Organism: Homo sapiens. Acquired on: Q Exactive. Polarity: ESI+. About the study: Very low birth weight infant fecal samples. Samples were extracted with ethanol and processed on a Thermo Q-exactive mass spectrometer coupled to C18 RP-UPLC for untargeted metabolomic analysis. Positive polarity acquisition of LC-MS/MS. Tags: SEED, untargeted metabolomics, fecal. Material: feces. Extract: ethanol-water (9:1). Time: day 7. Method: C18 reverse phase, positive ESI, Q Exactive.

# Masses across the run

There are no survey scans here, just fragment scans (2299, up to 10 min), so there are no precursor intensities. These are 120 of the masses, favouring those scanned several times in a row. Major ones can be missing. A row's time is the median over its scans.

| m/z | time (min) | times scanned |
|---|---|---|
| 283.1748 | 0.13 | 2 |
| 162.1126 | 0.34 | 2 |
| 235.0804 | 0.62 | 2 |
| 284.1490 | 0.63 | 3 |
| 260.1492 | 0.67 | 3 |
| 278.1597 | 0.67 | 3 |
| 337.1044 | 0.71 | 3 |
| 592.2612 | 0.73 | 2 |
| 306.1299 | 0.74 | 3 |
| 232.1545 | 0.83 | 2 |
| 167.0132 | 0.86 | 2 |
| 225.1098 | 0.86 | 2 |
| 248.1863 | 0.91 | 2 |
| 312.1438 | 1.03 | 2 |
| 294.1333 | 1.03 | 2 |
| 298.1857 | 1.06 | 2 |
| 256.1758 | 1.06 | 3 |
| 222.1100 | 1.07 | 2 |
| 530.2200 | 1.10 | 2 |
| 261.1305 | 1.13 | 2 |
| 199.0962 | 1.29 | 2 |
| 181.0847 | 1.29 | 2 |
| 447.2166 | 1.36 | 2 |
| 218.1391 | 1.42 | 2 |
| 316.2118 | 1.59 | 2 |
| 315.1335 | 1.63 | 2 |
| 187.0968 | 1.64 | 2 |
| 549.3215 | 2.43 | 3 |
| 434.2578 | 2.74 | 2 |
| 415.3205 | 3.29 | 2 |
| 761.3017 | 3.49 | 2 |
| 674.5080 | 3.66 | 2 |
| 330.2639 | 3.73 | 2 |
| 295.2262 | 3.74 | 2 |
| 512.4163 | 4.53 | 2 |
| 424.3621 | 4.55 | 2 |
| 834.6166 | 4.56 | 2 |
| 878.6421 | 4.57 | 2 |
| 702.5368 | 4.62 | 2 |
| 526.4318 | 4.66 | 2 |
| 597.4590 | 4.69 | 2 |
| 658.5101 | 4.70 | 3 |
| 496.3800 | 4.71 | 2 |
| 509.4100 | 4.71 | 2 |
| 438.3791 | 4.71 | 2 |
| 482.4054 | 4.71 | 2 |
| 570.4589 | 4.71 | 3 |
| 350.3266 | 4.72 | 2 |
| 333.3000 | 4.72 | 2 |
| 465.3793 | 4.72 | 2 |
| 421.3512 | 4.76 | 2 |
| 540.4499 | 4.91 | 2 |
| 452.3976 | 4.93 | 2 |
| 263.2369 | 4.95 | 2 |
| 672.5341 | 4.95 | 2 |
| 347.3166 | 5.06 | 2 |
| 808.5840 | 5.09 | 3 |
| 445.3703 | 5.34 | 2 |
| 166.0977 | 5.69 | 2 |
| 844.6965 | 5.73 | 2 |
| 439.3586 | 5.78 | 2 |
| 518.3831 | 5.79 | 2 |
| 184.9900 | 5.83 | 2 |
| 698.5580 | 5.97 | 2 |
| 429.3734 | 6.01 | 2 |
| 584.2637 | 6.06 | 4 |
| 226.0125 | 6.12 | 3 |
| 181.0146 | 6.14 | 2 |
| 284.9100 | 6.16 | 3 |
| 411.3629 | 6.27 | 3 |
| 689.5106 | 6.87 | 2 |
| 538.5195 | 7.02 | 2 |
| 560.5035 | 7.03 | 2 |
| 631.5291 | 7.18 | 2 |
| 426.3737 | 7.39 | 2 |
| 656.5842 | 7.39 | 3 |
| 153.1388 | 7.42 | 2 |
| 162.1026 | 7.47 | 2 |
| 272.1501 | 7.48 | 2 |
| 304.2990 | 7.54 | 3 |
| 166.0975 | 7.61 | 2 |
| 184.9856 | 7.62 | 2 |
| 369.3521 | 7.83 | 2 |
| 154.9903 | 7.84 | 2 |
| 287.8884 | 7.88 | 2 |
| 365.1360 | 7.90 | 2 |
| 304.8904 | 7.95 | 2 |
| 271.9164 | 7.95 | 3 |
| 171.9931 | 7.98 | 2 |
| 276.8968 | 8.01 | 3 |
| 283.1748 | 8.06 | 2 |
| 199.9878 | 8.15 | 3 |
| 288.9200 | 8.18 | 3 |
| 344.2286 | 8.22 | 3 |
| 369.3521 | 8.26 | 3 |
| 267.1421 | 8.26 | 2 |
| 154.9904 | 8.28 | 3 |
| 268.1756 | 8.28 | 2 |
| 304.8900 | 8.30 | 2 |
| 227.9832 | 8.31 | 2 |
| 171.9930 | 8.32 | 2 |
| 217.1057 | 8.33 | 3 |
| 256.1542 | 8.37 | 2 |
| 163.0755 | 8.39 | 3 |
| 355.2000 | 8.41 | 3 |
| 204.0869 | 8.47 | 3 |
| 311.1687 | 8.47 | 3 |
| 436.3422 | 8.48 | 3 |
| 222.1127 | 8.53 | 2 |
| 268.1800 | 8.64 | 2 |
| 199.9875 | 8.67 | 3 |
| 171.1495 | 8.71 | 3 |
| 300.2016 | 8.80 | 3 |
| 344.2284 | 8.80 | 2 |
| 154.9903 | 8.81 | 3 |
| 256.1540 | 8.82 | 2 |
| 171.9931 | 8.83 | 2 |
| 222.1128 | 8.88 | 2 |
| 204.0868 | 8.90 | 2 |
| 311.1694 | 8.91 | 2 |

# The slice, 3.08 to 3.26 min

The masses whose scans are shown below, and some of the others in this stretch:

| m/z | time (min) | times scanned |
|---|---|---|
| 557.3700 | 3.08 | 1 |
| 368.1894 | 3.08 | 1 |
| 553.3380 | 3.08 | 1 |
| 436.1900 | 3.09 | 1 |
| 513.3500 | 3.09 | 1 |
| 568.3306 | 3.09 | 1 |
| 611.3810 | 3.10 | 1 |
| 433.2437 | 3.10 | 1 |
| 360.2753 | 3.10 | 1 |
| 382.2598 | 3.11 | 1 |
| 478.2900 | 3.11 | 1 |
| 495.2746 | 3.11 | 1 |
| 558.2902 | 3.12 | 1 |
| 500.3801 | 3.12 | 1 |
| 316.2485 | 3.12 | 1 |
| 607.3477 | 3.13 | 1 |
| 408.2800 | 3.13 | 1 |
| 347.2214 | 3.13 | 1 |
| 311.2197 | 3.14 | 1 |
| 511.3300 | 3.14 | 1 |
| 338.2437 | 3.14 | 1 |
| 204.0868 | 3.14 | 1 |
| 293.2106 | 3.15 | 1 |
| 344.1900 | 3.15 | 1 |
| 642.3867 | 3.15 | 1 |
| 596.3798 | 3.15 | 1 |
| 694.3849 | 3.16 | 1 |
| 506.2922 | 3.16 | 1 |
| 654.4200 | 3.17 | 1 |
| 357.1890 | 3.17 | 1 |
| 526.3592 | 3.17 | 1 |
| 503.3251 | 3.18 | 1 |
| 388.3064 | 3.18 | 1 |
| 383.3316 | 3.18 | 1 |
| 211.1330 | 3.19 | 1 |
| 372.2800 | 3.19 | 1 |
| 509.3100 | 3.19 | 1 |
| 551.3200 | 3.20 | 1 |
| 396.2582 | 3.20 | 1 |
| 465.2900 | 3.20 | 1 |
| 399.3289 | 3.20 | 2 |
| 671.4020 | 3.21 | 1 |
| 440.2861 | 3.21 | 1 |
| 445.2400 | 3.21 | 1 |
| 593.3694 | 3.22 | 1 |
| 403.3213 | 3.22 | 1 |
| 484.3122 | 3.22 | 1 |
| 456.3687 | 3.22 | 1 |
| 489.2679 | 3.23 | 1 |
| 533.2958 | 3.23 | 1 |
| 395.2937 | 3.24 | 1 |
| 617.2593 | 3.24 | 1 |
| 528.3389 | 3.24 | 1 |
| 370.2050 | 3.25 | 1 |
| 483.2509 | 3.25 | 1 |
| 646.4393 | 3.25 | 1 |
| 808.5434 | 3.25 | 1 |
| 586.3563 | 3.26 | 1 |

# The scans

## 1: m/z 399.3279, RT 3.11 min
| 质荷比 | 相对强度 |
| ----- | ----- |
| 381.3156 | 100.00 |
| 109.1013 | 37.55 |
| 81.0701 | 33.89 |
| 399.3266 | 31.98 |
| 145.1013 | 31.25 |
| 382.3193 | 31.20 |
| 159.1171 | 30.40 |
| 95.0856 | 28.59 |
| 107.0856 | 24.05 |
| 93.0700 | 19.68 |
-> Best ion formula, uncertain: C27H43O2+.
Peak assignments: 399.3266 C27H43O2+ precursor | 381.3156 C27H41O+ | 159.1171 C12H15+ | 145.1013 C11H13+ | 109.1013 C8H13+ | 107.0856 C8H11+ | 95.0856 C7H11+ | 93.0700 C7H9+ | 81.0701 C6H9+

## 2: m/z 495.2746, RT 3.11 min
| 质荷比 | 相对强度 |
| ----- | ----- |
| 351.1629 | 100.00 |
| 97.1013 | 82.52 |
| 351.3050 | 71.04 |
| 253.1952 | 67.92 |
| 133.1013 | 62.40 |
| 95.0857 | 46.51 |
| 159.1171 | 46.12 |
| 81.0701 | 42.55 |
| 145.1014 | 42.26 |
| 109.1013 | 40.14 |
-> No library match. No confident formula. Small ions: 159.1171 C12H15+, 145.1014 C11H13+, 133.1013 C10H13+, 109.1013 C8H13+, 97.1013 C7H13+, 95.0857 C7H11+, 81.0701 C6H9+.

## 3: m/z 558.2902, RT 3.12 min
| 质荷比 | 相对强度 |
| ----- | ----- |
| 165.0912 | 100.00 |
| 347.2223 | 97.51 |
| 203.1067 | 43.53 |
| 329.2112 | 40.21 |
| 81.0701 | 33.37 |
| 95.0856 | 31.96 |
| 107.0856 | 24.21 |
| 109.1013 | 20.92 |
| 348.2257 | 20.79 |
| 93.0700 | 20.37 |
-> Likely formula C27H40O11 ([M+NH4]+, ion C27H44NO11+).
Peak assignments: 347.2223 C21H31O4+ | 329.2112 C21H29O3+ | 203.1067 C13H15O2+ | 165.0912 C10H13O2+ | 109.1013 C8H13+ | 107.0856 C8H11+ | 95.0856 C7H11+ | 93.0700 C7H9+ | 81.0701 C6H9+

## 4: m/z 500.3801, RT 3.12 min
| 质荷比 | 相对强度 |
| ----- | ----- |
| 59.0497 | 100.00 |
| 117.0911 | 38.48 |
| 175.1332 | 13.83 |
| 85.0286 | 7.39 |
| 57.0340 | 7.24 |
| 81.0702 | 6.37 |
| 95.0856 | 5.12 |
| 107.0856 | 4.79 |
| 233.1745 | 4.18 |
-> Tentatively PPG (8), CC(O)COC(C)COC(C)COC(C)COC(C)COC(C)COC(C)COC(C)CO (C24H50O9, [M+NH4]+). Likely class: Organooxygen compounds.
Ranked candidates for C24H50O9 [M+NH4]+: PPG (8), CC(O)COC(C)COC(C)COC(C)COC(C)COC(C)COC(C)COC(C)CO 68% | CC(O)COC(C)COC(C)COC(C)COCC(C)OCC(C)OCC(C)OCC(C)O 6% | not listed 26%
Peak assignments: 233.1745 C12H25O4+ | 175.1332 C9H19O3+ | 117.0911 C6H13O2+ | 107.0856 C8H11+ | 95.0856 C7H11+ | 85.0286 C4H5O2+ | 81.0702 C6H9+ | 59.0497 C3H7O+ | 57.0340 C3H5O+

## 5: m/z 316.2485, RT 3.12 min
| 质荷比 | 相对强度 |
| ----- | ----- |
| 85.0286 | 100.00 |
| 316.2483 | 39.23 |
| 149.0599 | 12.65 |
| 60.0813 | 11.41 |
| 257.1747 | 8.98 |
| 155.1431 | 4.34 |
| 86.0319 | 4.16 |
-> C17H33NO4, seen as [M+H]+: CAR 10:0. Class: acylcarnitine.
Peak assignments: 316.2483 C17H34NO4+ precursor | 257.1747 C14H25O4+ | 155.1431 C10H19O+ | 85.0286 C4H5O2+ | 60.0813 C3H10N+

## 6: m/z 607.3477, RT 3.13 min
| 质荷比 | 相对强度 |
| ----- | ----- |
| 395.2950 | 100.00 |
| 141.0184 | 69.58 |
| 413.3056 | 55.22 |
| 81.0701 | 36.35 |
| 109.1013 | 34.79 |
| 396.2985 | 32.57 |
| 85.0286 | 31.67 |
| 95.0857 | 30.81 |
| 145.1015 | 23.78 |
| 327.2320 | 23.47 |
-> Best ion formula, uncertain: C33H51O10+.
Peak assignments: 413.3056 C27H41O3+ | 395.2950 C27H39O2+ | 327.2320 C22H31O2+ | 145.1015 C11H13+ | 141.0184 C6H5O4+ | 109.1013 C8H13+ | 95.0857 C7H11+ | 85.0286 C4H5O2+ | 81.0701 C6H9+

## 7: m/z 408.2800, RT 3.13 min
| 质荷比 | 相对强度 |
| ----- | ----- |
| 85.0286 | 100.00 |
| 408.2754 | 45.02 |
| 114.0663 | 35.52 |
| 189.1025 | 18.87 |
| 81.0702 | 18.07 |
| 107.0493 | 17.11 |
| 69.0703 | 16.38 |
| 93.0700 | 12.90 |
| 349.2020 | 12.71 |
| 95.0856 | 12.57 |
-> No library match. No confident formula. Small ions: 95.0856 C7H11+, 93.0700 C7H9+, 85.0286 C4H5O2+, 81.0702 C6H9+, 69.0703 C5H9+.

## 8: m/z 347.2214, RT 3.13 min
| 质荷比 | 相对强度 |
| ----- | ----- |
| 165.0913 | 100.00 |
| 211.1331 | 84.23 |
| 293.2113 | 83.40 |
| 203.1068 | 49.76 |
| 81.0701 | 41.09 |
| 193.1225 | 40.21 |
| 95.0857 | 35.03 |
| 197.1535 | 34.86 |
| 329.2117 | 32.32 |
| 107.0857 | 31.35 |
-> The ion is C21H31O4+.
Peak assignments: 329.2117 C21H29O3+ | 293.2113 C18H29O3+ | 211.1331 C12H19O3+ | 203.1068 C13H15O2+ | 197.1535 C12H21O2+ | 193.1225 C12H17O2+ | 165.0913 C10H13O2+ | 107.0857 C8H11+ | 95.0857 C7H11+ | 81.0701 C6H9+

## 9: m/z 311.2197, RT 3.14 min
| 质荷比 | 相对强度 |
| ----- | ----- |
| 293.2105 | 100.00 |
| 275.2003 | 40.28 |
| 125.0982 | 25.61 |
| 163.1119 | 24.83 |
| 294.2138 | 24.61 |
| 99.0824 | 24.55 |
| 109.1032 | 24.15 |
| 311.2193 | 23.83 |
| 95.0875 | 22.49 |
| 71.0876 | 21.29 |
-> The ion is C18H31O4+. This scan alone may not settle the call. Some main peaks are unassigned, so the spectrum may be mixed.

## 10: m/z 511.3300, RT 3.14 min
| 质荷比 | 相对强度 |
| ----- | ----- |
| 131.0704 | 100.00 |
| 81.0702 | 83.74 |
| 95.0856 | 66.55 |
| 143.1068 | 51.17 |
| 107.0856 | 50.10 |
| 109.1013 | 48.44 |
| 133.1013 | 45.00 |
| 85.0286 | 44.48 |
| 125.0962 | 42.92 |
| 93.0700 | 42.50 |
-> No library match. No confident formula. Small ions: 133.1013 C10H13+, 109.1013 C8H13+, 107.0856 C8H11+, 95.0856 C7H11+, 93.0700 C7H9+, 85.0286 C4H5O2+, 81.0702 C6H9+.

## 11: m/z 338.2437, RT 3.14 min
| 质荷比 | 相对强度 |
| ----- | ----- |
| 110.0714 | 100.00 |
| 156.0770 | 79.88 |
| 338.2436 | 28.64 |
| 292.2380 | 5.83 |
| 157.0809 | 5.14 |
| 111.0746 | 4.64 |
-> [M+H]+ of C18H31N3O3; a weak lead is 2-(dodecanoylamino)-3-(1H-imidazol-5-yl)propanoic acid, CCCCCCCCCCCC(=O)NC(Cc1cnc[nH]1)C(=O)O or something close to it.
Peak assignments: 338.2436 C18H32N3O3+ precursor | 292.2380 C17H30N3O+ | 156.0770 C6H10N3O2+ | 110.0714 C5H8N3+

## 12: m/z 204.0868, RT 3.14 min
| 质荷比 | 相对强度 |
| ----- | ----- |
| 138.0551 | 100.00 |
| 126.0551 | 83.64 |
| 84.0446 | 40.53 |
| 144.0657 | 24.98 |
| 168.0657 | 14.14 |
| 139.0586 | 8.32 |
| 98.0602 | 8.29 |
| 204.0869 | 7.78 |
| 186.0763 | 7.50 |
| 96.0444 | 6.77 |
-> The ion is C8H14NO5+. Likely class: Organooxygen compounds. Possibly formed in the source.
Peak assignments: 204.0869 C8H14NO5+ precursor | 186.0763 C8H12NO4+ | 168.0657 C8H10NO3+ | 144.0657 C6H10NO3+ | 138.0551 C7H8NO2+ | 126.0551 C6H8NO2+ | 98.0602 C5H8NO+ | 96.0444 C5H6NO+ | 84.0446 C4H6NO+

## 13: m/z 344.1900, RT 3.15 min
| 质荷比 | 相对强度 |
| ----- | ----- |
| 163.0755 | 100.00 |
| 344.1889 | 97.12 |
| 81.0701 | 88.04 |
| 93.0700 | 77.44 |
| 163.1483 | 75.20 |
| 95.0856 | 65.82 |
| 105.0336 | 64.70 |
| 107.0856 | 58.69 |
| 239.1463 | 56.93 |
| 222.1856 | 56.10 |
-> The ion is C17H30NO4S+.
Peak assignments: 344.1889 C17H30NO4S+ precursor | 239.1463 C14H23OS+ | 222.1856 C14H24NO+ | 163.1483 C12H19+ | 163.0755 C10H11O2+ | 107.0856 C8H11+ | 105.0336 C7H5O+ | 95.0856 C7H11+ | 93.0700 C7H9+ | 81.0701 C6H9+

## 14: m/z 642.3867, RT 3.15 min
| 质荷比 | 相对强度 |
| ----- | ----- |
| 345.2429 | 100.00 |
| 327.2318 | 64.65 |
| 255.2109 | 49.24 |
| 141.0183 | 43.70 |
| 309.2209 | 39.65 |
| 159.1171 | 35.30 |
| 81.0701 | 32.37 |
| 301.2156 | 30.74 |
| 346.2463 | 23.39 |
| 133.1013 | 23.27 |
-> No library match. Ranked ion formulas (unconfirmed): C33H56NO11+ 0.38. Small ions: 159.1171 C12H15+, 133.1013 C10H13+, 81.0701 C6H9+.

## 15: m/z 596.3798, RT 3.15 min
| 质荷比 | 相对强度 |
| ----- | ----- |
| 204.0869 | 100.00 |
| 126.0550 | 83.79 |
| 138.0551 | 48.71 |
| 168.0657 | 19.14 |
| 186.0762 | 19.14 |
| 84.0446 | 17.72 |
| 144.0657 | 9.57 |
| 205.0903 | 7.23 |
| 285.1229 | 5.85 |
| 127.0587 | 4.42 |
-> [M+H]+ of C32H53NO9; a weak lead is CC(=O)NC1C(OC2CC3C4CCC(C(C)CCC(=O)O)C4(C)CCC3C3(C)CCC(O)CC23)OC(CO)C(O)C1O or something close to it. Likely class: Steroids and steroid derivatives.
Ranked candidates for C32H53NO9 [M+H]+: CC(=O)NC1C(OC2CC3C4CCC(C(C)CCC(=O)O)C4(C)CCC3C3(C)CCC(O)CC23)OC(CO)C(O)C1O 11% | CC(=O)NC1C(OC2CCC3(C)C(C2)CC(O)C2C3CCC3(C)C(C(C)CCC(=O)O)CCC23)OC(CO)C(O)C1O 8% | CC(=O)NC1C(OC2CC3CC(O)CCC3(C)C3CCC4(C)C(C(C)CCC(=O)O)CCC4C23)OC(CO)C(O)C1O 5% | CC(=O)NC1C(OC2CCC3(C)C(CCC4C3CC(O)C3(C)C(C(C)CCC(=O)O)CCC43)C2)OC(CO)C(O)C1O 5% | CC(=O)NC1C(OC2CCC3(C)C(C2)C(O)CC2C4CCC(C(C)CCC(=O)O)C4(C)CCC23)OC(CO)C(O)C1O 4% | not listed 67%
Peak assignments: 204.0869 C8H14NO5+ | 186.0762 C8H12NO4+ | 168.0657 C8H10NO3+ | 144.0657 C6H10NO3+ | 138.0551 C7H8NO2+ | 126.0550 C6H8NO2+ | 84.0446 C4H6NO+

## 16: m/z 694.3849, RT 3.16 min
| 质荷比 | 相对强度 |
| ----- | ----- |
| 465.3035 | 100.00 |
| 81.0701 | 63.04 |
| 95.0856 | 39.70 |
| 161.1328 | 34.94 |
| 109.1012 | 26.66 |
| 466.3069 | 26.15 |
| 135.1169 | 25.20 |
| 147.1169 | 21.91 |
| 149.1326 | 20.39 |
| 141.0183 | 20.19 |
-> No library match. No confident formula. Small ions: 161.1328 C12H17+, 149.1326 C11H17+, 147.1169 C11H15+, 135.1169 C10H15+, 109.1012 C8H13+, 95.0856 C7H11+, 81.0701 C6H9+.

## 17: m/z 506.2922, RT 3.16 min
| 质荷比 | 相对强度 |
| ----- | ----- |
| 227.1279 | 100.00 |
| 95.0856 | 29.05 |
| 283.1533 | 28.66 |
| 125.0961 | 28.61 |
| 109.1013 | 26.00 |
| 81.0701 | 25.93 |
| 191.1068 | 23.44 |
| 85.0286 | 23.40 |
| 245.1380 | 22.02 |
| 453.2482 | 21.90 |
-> Likely formula C24H40O10 ([M+NH4]+, ion C24H44NO10+).
Peak assignments: 453.2482 C24H37O8+ | 283.1533 C15H23O5+ | 245.1380 C12H21O5+ | 227.1279 C12H19O4+ | 191.1068 C12H15O2+ | 125.0961 C8H13O+ | 109.1013 C8H13+ | 95.0856 C7H11+ | 85.0286 C4H5O2+ | 81.0701 C6H9+

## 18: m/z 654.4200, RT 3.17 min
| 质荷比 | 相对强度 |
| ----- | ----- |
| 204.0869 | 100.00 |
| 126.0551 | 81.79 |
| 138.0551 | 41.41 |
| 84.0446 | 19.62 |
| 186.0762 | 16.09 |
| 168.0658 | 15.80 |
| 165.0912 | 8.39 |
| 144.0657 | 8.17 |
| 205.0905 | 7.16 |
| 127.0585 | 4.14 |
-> The ion is C35H60NO10+.
Peak assignments: 204.0869 C8H14NO5+ | 186.0762 C8H12NO4+ | 168.0658 C8H10NO3+ | 165.0912 C10H13O2+ | 144.0657 C6H10NO3+ | 138.0551 C7H8NO2+ | 126.0551 C6H8NO2+ | 84.0446 C4H6NO+

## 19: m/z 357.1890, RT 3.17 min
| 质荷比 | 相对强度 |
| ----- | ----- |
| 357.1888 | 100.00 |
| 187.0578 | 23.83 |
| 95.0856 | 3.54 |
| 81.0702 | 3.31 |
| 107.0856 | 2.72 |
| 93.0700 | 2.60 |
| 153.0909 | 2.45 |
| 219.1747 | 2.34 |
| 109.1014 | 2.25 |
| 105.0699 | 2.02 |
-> Likely formula C16H30O7 ([M+Na]+, ion C16H30NaO7+).
Peak assignments: 357.1888 C16H30NaO7+ precursor | 219.1747 C15H23O+ | 187.0578 C6H12NaO5+ | 153.0909 C9H13O2+ | 109.1014 C8H13+ | 107.0856 C8H11+ | 105.0699 C8H9+ | 95.0856 C7H11+ | 93.0700 C7H9+ | 81.0702 C6H9+

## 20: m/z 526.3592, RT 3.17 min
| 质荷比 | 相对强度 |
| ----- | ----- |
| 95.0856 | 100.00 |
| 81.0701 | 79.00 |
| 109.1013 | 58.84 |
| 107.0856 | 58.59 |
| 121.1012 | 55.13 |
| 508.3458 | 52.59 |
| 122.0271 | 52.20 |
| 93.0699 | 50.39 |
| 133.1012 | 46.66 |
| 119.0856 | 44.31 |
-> Likely formula C29H51NO5S ([M+H]+, ion C29H52NO5S+). Likely class: Steroids and steroid derivatives. This scan alone may not settle the call.
Peak assignments: 508.3458 C29H50NO4S+ | 133.1012 C10H13+ | 122.0271 C3H8NO2S+ | 121.1012 C9H13+ | 119.0856 C9H11+ | 109.1013 C8H13+ | 107.0856 C8H11+ | 95.0856 C7H11+ | 93.0699 C7H9+ | 81.0701 C6H9+

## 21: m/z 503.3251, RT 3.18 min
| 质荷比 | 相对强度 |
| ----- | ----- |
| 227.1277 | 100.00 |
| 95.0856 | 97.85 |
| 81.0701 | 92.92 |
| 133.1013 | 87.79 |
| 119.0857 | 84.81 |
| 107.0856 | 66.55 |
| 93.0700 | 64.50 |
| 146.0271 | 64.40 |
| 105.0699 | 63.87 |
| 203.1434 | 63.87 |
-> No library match. No confident formula. Small ions: 133.1013 C10H13+, 119.0857 C9H11+, 107.0856 C8H11+, 105.0699 C8H9+, 95.0856 C7H11+, 93.0700 C7H9+, 81.0701 C6H9+.

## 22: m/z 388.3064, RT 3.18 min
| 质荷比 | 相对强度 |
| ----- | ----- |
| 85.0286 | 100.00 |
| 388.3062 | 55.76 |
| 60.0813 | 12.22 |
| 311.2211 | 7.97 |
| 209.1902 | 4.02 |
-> [M+H]+ of CAR 14:0;O, C21H41NO5 (rule-based lipid annotation).
Peak assignments: 388.3062 C21H42NO5+ precursor | 311.2211 C18H31O4+ | 209.1902 C14H25O+ | 85.0286 C4H5O2+ | 60.0813 C3H10N+

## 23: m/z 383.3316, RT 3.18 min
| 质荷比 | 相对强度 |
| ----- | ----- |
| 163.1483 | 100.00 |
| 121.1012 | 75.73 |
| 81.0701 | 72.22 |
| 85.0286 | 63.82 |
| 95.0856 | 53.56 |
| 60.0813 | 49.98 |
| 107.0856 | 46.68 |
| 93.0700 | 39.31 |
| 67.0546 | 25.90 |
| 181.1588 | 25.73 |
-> Best ion formula, uncertain: C27H43O+.
Peak assignments: 181.1588 C12H21O+ | 163.1483 C12H19+ | 121.1012 C9H13+ | 107.0856 C8H11+ | 95.0856 C7H11+ | 93.0700 C7H9+ | 81.0701 C6H9+ | 67.0546 C5H7+

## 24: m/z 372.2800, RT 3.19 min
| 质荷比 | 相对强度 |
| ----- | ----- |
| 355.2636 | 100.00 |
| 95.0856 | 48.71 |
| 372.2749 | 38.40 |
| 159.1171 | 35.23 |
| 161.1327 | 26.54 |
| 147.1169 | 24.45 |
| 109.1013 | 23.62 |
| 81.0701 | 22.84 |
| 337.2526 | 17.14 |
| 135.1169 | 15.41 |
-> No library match. No confident formula. Small ions: 161.1327 C12H17+, 159.1171 C12H15+, 147.1169 C11H15+, 135.1169 C10H15+, 109.1013 C8H13+, 95.0856 C7H11+, 81.0701 C6H9+.

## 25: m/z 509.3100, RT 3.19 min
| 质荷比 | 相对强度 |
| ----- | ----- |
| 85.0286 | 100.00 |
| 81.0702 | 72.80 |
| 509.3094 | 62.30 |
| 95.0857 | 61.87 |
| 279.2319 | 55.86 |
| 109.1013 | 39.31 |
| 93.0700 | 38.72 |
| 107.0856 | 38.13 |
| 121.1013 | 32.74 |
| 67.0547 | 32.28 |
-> Best ion formula, uncertain: C28H45O8+.
Peak assignments: 509.3094 C28H45O8+ precursor | 279.2319 C18H31O2+ | 121.1013 C9H13+ | 109.1013 C8H13+ | 107.0856 C8H11+ | 95.0857 C7H11+ | 93.0700 C7H9+ | 85.0286 C4H5O2+ | 81.0702 C6H9+ | 67.0547 C5H7+

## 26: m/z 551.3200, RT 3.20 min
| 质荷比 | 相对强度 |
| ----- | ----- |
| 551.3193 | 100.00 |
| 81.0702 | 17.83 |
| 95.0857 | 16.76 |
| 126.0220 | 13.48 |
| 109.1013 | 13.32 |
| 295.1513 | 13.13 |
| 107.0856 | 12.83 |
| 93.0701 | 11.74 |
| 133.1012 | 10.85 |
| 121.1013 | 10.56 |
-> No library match. No confident formula. Small ions: 133.1012 C10H13+, 121.1013 C9H13+, 109.1013 C8H13+, 107.0856 C8H11+, 95.0857 C7H11+, 93.0701 C7H9+, 81.0702 C6H9+.

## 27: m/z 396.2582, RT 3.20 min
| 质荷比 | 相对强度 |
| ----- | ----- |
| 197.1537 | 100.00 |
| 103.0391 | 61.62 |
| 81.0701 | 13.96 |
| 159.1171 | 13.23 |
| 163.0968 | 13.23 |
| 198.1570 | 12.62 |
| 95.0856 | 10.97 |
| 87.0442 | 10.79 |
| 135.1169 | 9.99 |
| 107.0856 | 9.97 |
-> Best ion formula, uncertain: C18H38NO8+. This scan alone may not settle the call.
Peak assignments: 197.1537 C12H21O2+ | 163.0968 C7H15O4+ | 159.1171 C12H15+ | 135.1169 C10H15+ | 107.0856 C8H11+ | 103.0391 C4H7O3+ | 95.0856 C7H11+ | 87.0442 C4H7O2+ | 81.0701 C6H9+

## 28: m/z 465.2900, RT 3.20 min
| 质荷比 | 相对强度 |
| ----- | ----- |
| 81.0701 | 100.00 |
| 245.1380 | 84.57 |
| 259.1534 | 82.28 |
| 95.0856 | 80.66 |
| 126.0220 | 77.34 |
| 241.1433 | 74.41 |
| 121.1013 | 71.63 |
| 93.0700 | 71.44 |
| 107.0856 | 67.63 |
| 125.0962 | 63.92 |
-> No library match. No confident formula. Small ions: 121.1013 C9H13+, 107.0856 C8H11+, 95.0856 C7H11+, 93.0700 C7H9+, 81.0701 C6H9+.

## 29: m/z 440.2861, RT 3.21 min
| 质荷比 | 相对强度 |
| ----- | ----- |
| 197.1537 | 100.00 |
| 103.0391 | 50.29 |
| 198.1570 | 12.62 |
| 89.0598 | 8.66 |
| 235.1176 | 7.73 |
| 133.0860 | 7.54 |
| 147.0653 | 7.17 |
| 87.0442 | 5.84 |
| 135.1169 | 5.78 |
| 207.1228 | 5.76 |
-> Likely formula C20H38O9 ([M+NH4]+, ion C20H42NO9+).
Peak assignments: 235.1176 C10H19O6+ | 207.1228 C9H19O5+ | 197.1537 C12H21O2+ | 147.0653 C6H11O4+ | 135.1169 C10H15+ | 133.0860 C6H13O3+ | 103.0391 C4H7O3+ | 89.0598 C4H9O2+ | 87.0442 C4H7O2+

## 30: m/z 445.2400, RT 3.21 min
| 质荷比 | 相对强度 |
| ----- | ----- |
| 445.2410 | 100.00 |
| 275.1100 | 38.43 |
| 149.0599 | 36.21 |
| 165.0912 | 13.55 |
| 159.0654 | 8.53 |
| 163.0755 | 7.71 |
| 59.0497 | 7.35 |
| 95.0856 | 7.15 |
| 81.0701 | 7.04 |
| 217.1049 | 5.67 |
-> Elutes with scan 29, and the two masses fit one molecule, C20H38O9, as [M+NH4]+ there and [M+Na]+ here. The ion is then C20H38NaO9+.
Peak assignments: 445.2410 C20H38NaO9+ precursor | 275.1100 C10H20NaO7+ | 217.1049 C8H18NaO5+ | 165.0912 C10H13O2+ | 163.0755 C10H11O2+ | 159.0654 C7H11O4+ | 149.0599 C9H9O2+ | 95.0856 C7H11+ | 81.0701 C6H9+ | 59.0497 C3H7O+

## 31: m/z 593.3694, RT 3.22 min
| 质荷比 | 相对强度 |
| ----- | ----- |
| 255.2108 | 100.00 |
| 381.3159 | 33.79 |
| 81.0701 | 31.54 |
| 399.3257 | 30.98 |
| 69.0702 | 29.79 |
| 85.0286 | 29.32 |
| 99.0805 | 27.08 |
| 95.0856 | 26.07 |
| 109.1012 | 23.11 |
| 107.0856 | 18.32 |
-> Best ion formula, uncertain: C33H53O9+. This spectrum alone may not be enough to confirm it.
Peak assignments: 399.3257 C27H43O2+ | 381.3159 C27H41O+ | 255.2108 C19H27+ | 109.1012 C8H13+ | 107.0856 C8H11+ | 99.0805 C6H11O+ | 95.0856 C7H11+ | 85.0286 C4H5O2+ | 81.0701 C6H9+ | 69.0702 C5H9+

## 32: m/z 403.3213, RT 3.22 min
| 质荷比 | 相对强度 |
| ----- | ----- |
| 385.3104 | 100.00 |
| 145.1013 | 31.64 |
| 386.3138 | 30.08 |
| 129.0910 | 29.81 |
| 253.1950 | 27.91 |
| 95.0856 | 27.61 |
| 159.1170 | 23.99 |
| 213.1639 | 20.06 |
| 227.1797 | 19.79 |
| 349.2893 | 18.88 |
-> [M+H-2H2O]+ of C26H46O5; a weak lead is CC(CCC(O)CCO)C1CCC2C3C(O)CC4CC(O)CCC4(C)C3CC(O)C12C or something close to it. Likely class: Steroids and steroid derivatives.
Peak assignments: 385.3104 C26H41O2+ | 349.2893 C26H37+ | 227.1797 C17H23+ | 213.1639 C16H21+ | 159.1170 C12H15+ | 145.1013 C11H13+ | 129.0910 C7H13O2+ | 95.0856 C7H11+

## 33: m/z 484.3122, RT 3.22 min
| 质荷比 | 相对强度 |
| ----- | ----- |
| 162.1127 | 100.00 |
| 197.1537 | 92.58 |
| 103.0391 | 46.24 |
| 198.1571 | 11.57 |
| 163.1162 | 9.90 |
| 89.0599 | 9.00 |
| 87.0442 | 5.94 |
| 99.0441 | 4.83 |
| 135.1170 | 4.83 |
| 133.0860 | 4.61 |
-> The ion is C22H46NO10+.
Peak assignments: 197.1537 C12H21O2+ | 162.1127 C7H16NO3+ | 135.1170 C10H15+ | 133.0860 C6H13O3+ | 103.0391 C4H7O3+ | 99.0441 C5H7O2+ | 89.0599 C4H9O2+ | 87.0442 C4H7O2+

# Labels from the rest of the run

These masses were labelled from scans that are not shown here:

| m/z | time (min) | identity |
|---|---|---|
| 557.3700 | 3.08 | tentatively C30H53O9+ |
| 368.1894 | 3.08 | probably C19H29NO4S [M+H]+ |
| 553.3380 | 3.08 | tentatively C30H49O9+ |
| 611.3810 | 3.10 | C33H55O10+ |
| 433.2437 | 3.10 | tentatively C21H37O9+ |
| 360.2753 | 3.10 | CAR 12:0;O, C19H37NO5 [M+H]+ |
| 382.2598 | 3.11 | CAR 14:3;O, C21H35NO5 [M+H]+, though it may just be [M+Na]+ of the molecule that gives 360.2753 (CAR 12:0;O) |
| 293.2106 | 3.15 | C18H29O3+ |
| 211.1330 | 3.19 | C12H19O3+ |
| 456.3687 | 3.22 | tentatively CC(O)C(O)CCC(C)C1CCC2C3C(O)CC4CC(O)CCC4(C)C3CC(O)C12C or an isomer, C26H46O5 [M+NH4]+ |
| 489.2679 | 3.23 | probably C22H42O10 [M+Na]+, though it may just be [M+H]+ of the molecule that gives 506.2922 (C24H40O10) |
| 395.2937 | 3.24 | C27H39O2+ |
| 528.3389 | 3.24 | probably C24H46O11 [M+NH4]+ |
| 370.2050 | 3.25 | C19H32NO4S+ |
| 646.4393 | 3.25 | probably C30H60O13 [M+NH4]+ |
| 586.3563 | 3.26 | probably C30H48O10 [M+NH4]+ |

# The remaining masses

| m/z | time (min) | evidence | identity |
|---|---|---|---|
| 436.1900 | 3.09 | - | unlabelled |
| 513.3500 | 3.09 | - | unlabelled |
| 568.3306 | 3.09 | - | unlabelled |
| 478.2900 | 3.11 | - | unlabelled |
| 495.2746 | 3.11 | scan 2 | unlabelled |
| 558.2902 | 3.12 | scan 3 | probably C27H40O11 [M+NH4]+ |
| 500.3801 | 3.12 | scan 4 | tentatively PPG (8), C24H50O9 [M+NH4]+, usually a lab contaminant |
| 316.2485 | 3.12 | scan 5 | putatively CAR 10:0, C17H33NO4 [M+H]+ |
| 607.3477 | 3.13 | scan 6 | tentatively C33H51O10+ |
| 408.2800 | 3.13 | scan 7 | unlabelled |
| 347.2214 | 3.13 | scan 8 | C21H31O4+ |
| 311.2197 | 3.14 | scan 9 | probably C18H31O4+ (the spectrum may be mixed) |
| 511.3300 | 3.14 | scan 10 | unlabelled |
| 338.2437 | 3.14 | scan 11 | tentatively 2-(dodecanoylamino)-3-(1H-imidazol-5-yl)propanoic acid or an isomer, C18H31N3O3 [M+H]+ |
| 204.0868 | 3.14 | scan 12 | C8H14NO5+ |
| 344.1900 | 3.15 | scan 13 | C17H30NO4S+ |
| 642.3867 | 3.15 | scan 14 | unlabelled |
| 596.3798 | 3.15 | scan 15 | tentatively CC(=O)NC1C(OC2CC3C4CCC(C(C)CCC(=O)O)C4(C)CCC3C3(C)CCC(O)CC23)OC(CO)C(O)C1O or an isomer, C32H53NO9 [M+H]+ |
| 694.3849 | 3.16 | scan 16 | unlabelled |
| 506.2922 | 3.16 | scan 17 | probably C24H40O10 [M+NH4]+ |
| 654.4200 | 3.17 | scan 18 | C35H60NO10+ |
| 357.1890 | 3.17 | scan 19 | probably C16H30O7 [M+Na]+ |
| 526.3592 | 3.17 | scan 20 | probably C29H51NO5S [M+H]+ |
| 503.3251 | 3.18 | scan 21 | unlabelled |
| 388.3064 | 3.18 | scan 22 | CAR 14:0;O, C21H41NO5 [M+H]+ |
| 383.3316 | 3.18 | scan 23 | tentatively C27H43O+ |
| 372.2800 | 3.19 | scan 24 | unlabelled |
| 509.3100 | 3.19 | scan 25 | tentatively C28H45O8+ |
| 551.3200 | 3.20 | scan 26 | unlabelled |
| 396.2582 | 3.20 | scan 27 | tentatively C18H38NO8+ |
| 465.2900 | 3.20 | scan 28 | unlabelled |
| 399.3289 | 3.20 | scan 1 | tentatively C27H43O2+ |
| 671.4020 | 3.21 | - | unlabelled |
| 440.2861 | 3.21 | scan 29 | probably C20H38O9 [M+NH4]+ |
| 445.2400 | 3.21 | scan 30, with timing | probably [M+Na]+ of the molecule that gives 440.2861 (C20H38O9) |
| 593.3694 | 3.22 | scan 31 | tentatively C33H53O9+ |
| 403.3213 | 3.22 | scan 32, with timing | tentatively CC(CCC(O)CCO)C1CCC2C3C(O)CC4CC(O)CCC4(C)C3CC(O)C12C or an isomer, C26H46O5 [M+H-2H2O]+, though it may just be [M+H-2H2O]+ of the molecule that gives 456.3687 (C26H46O5) |
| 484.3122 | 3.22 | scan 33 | C22H46NO10+ |
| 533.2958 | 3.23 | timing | probably [M+Na]+ of the molecule that gives 528.3389 (C24H46O11) |
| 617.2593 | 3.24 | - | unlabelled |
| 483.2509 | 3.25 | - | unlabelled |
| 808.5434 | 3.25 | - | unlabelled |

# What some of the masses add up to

- At 3.21 min, 2 masses probably come from one molecule, C20H38O9: 440.2861 [M+NH4]+ and 445.2400 [M+Na]+.
- At 3.24 min, 2 masses probably come from one molecule, C24H46O11: 528.3389 [M+NH4]+ and 533.2958 [M+Na]+.